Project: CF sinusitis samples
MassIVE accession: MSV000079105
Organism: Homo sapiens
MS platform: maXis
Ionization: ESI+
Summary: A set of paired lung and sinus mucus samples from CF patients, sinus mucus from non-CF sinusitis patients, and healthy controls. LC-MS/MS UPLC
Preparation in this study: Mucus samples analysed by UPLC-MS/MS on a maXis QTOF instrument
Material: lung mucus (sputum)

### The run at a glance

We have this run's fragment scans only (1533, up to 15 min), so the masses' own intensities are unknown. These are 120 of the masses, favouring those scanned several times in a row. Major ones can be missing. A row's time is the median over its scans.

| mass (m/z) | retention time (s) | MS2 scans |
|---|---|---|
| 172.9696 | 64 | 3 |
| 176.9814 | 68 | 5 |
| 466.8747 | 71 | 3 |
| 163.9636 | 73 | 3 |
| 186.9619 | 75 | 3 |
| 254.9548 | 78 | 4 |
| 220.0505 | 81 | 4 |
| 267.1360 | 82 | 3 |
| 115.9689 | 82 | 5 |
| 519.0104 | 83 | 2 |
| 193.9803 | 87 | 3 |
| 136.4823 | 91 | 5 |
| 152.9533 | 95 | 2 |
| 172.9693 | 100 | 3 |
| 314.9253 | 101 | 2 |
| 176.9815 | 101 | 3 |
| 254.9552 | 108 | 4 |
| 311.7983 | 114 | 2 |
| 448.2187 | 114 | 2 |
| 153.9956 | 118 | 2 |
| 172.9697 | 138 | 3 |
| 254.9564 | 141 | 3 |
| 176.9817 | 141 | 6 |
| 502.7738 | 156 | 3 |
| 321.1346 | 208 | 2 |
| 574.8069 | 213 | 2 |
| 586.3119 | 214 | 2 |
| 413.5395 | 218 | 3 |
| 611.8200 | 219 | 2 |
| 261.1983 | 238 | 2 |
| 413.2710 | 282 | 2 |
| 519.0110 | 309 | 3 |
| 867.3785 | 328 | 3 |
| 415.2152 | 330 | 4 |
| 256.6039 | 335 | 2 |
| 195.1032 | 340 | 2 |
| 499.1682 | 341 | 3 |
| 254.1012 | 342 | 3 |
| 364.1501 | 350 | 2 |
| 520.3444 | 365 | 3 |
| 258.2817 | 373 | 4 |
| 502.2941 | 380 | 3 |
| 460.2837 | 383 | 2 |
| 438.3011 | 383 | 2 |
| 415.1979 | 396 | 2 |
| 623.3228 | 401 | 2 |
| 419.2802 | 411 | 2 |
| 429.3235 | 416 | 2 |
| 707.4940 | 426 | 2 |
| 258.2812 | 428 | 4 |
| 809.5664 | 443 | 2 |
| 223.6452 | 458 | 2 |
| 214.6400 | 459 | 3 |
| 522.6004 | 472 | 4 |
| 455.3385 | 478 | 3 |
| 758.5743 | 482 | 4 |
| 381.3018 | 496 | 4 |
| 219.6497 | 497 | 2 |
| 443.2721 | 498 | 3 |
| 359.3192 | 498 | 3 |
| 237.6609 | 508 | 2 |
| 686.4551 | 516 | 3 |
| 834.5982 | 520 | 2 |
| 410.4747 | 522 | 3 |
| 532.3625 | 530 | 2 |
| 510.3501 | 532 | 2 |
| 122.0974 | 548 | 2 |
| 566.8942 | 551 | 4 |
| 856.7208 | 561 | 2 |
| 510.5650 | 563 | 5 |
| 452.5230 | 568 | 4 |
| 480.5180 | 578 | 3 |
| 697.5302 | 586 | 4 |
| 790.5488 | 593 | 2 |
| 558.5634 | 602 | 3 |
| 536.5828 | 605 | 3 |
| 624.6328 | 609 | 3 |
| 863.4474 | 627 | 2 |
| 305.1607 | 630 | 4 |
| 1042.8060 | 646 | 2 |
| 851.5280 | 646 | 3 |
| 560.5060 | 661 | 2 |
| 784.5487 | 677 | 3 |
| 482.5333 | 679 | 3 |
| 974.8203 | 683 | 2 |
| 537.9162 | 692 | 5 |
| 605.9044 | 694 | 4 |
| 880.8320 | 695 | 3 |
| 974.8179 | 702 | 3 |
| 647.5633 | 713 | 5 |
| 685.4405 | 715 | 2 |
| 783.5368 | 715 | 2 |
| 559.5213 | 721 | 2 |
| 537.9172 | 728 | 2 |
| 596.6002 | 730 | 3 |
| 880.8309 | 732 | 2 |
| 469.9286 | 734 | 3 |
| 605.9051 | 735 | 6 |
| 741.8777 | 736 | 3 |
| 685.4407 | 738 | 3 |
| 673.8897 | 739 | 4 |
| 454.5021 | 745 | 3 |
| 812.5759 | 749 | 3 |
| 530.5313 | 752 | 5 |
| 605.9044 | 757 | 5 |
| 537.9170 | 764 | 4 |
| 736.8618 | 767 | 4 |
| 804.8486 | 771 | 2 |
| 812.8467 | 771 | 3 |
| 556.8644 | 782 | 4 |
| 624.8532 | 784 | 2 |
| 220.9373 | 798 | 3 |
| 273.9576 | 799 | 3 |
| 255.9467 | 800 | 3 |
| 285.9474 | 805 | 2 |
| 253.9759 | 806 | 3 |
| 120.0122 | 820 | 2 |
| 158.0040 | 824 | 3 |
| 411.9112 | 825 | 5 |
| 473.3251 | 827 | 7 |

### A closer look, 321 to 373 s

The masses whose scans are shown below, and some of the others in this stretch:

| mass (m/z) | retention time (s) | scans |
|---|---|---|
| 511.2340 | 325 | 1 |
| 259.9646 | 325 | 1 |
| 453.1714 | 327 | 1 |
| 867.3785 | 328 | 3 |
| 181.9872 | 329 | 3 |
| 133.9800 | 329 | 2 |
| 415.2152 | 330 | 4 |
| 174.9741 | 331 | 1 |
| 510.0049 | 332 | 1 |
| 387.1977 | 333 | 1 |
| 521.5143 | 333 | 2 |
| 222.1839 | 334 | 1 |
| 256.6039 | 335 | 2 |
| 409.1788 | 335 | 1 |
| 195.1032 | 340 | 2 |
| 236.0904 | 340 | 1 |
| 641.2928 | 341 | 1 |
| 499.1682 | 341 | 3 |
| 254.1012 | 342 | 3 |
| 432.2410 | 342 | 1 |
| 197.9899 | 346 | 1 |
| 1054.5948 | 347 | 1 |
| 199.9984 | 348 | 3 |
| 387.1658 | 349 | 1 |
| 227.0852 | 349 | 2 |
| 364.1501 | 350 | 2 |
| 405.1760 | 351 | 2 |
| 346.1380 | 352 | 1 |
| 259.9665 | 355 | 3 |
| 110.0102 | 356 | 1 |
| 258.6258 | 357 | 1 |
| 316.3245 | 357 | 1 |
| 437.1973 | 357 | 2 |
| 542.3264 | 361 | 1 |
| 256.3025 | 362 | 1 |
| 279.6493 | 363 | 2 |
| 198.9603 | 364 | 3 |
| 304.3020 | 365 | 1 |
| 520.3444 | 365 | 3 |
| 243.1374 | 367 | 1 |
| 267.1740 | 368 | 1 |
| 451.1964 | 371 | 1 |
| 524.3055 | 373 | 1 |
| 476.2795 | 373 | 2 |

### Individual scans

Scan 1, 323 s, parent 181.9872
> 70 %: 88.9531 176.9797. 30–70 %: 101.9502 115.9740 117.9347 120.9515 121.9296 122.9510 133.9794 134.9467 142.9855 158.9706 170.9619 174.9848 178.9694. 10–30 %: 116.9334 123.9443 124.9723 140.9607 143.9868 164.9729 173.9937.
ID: Reads as inorganic or metal-containing ion. Confidence 0.65.

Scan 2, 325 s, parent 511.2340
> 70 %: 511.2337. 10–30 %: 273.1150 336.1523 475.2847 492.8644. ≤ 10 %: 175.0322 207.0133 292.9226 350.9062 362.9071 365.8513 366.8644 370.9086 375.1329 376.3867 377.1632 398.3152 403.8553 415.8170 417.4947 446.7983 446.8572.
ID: Tentative composition C27H36NaO8+.

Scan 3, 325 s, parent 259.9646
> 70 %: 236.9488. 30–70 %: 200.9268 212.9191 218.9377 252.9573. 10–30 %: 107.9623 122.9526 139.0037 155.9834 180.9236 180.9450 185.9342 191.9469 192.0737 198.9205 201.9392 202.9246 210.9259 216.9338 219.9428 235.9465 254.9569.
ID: Reads as inorganic or metal-containing ion. Confidence 0.65.

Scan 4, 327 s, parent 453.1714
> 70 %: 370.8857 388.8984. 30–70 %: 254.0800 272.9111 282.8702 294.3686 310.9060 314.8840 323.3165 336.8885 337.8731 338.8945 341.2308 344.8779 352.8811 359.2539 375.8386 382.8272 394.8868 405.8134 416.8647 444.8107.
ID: Tentative composition C24H30KO6+. Another ion of the same compound would help confirm this. Much of the strong signal is not assigned to this ion.

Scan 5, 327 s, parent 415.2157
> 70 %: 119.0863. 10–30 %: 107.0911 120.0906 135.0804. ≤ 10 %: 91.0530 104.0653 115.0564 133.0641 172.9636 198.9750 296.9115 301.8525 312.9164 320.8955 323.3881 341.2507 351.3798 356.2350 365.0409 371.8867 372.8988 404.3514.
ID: Likely formula C24H30O6 ([M+H]+, ion C24H31O6+). Confidence 0.77.
Peaks: 135.0804 = C9H11O+ | 119.0863 = C9H11+

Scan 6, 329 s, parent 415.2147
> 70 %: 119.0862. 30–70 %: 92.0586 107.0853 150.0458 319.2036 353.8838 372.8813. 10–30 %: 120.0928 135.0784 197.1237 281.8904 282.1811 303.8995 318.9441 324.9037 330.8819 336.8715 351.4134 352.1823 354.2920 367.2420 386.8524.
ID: Tentative composition C24H31O6+. Much of the strong signal is not assigned to this ion.

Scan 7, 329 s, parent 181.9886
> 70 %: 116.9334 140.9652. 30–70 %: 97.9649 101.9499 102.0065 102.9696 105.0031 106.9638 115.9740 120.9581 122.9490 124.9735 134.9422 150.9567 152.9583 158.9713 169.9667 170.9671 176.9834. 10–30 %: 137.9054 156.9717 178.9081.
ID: Reads as inorganic or metal-containing ion. Confidence 0.65.

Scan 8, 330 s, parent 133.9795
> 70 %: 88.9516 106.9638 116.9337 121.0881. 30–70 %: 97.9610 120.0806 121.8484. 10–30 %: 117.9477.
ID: Reads as inorganic or metal-containing ion. Confidence 0.80.

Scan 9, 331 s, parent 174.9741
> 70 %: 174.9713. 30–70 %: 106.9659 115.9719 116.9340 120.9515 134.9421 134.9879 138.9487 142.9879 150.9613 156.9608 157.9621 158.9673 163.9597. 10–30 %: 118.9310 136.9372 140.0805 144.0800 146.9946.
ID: Reads as inorganic or metal-containing ion. Confidence 0.65.

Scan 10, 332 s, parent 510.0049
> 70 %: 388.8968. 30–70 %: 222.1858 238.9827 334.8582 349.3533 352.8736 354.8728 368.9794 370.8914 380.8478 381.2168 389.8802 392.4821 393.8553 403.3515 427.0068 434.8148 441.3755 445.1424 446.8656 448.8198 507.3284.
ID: Reads as inorganic or metal-containing ion. Confidence 0.65.

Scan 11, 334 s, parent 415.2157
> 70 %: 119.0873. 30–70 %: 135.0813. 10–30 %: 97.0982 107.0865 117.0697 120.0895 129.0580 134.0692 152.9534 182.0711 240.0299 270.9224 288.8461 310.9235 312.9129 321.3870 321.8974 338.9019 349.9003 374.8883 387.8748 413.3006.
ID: Unassigned.

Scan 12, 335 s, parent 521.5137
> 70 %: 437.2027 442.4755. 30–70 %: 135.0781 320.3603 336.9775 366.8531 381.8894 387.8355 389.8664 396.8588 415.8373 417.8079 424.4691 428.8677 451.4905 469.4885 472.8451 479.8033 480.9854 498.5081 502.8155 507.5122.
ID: Reads as inorganic or metal-containing ion. Confidence 0.65.

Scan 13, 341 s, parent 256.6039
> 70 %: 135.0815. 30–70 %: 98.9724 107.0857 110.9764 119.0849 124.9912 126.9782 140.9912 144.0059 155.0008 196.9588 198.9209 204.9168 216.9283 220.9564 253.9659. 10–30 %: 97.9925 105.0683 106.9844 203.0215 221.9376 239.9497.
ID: No confident match or formula.

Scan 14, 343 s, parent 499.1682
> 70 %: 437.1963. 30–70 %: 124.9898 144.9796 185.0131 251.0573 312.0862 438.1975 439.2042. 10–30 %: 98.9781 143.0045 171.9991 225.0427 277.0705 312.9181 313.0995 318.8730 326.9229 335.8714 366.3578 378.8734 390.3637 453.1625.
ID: Tentative composition C24H27N4O6S+.

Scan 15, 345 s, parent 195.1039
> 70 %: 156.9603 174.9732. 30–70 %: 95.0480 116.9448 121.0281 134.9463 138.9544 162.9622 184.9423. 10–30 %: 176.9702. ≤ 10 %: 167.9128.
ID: Tentative composition C11H15O3+. A better scan would help confirm this. Much of the strong signal is not assigned to this ion.

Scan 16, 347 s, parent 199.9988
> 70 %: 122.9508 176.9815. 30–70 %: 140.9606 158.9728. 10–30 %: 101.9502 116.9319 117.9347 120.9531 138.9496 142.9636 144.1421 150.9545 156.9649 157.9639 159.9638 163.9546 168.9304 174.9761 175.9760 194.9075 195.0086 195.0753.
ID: Reads as inorganic or metal-containing ion. Confidence 0.80.

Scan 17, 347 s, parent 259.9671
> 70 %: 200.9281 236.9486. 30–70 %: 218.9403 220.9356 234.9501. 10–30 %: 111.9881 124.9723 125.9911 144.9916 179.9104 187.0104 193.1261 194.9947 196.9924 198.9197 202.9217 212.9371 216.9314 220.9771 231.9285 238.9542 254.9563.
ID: Reads as inorganic or metal-containing ion. Confidence 0.65.

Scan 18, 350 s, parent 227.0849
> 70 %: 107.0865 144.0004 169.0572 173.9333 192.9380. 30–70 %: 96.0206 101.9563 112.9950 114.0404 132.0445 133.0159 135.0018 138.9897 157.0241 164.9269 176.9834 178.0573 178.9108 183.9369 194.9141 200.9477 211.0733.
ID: Not annotated.

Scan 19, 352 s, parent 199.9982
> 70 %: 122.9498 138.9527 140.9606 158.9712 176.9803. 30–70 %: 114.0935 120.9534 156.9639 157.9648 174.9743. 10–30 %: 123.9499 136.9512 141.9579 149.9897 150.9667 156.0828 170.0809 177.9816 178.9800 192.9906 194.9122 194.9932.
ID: Reads as inorganic or metal-containing ion. Confidence 0.80.

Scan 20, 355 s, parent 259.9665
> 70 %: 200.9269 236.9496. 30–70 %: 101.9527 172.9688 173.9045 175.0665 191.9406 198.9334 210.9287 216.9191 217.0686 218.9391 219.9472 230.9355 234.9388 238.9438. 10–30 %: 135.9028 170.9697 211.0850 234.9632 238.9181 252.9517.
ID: Reads as inorganic or metal-containing ion. Confidence 0.65.

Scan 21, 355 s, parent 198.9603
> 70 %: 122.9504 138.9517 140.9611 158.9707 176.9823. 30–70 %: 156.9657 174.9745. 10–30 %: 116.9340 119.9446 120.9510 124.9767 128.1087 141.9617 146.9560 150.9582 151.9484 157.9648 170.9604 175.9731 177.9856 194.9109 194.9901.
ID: Reads as inorganic or metal-containing ion. Confidence 0.80.

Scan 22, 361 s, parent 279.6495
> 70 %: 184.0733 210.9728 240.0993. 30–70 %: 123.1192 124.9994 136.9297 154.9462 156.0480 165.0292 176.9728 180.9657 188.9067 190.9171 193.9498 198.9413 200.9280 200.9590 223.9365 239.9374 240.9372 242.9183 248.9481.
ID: Reads as inorganic or metal-containing ion. Confidence 0.65.

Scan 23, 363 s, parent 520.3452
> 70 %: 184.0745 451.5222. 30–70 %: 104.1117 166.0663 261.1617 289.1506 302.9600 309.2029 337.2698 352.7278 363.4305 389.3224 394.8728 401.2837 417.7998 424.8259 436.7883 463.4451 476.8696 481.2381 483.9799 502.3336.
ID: Tentative composition C26H51NO7P+. Much of the strong signal is not assigned to this ion.

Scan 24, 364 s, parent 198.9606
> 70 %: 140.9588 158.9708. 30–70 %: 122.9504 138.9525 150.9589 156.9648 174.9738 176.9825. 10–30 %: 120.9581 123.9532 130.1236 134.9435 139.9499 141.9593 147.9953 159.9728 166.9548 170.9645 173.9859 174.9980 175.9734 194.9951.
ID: Reads as inorganic or metal-containing ion. Confidence 0.80.

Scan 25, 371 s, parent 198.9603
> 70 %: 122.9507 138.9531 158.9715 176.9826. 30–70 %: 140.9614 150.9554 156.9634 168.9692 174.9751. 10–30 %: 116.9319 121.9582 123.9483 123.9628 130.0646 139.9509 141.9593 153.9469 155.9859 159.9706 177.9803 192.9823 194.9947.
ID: Reads as inorganic or metal-containing ion. Confidence 0.80.

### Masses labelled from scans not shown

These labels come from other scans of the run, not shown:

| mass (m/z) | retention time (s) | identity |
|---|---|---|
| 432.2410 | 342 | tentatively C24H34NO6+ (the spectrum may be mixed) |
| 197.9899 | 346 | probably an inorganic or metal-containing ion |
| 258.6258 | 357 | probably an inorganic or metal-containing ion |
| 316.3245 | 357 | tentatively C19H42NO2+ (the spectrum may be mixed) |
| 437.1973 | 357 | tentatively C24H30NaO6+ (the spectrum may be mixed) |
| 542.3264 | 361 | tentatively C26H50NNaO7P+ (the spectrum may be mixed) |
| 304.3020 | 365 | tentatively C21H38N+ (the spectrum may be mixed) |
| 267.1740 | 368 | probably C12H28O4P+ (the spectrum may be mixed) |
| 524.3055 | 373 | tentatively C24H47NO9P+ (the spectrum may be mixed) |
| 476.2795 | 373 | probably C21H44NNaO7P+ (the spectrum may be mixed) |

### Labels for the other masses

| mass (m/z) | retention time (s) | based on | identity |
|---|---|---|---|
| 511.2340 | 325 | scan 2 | tentatively C27H36NaO8+ |
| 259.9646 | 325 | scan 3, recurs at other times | probably an inorganic or metal-containing ion (perhaps background, or a peak's tail) |
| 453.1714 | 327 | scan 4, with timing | probably [M+K]+ of the molecule that gives 415.2152 (C24H30O6) |
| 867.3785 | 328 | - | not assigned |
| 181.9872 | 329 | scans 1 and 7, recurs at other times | probably an inorganic or metal-containing ion (perhaps background, or a peak's tail) |
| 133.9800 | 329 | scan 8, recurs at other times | probably an inorganic or metal-containing ion (perhaps background, or a peak's tail) |
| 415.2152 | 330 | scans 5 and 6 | probably C24H30O6 [M+H]+ |
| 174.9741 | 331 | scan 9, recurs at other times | probably an inorganic or metal-containing ion (perhaps background, or a peak's tail) |
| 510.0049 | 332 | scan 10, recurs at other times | probably an inorganic or metal-containing ion (perhaps background, or a peak's tail) |
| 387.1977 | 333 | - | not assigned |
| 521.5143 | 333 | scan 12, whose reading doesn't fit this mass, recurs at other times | not assigned (perhaps background, or a peak's tail) |
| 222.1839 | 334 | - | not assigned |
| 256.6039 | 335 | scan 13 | not assigned |
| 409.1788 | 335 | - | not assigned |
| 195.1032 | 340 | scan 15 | tentatively C11H15O3+ (the spectrum may be mixed) |
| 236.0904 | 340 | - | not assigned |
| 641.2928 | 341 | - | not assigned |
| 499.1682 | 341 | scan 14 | tentatively C24H27N4O6S+ |
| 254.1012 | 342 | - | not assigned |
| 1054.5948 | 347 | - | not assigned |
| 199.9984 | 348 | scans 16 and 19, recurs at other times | probably an inorganic or metal-containing ion (perhaps background, or a peak's tail) |
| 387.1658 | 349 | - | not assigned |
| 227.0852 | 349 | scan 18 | not assigned |
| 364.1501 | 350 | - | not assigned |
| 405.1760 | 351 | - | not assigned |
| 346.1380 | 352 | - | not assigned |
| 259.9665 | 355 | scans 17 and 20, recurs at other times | probably an inorganic or metal-containing ion (perhaps background, or a peak's tail) |
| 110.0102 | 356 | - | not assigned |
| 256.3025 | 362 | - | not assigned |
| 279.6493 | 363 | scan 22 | probably an inorganic or metal-containing ion |
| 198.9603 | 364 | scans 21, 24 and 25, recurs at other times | probably an inorganic or metal-containing ion (perhaps background, or a peak's tail) |
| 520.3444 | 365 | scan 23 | tentatively C26H51NO7P+ (the spectrum may be mixed) |
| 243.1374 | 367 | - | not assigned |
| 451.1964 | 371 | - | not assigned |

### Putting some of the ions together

- At 330 s, 2 masses probably come from one molecule, C24H30O6: 415.2152 [M+H]+ and 453.1714 [M+K]+.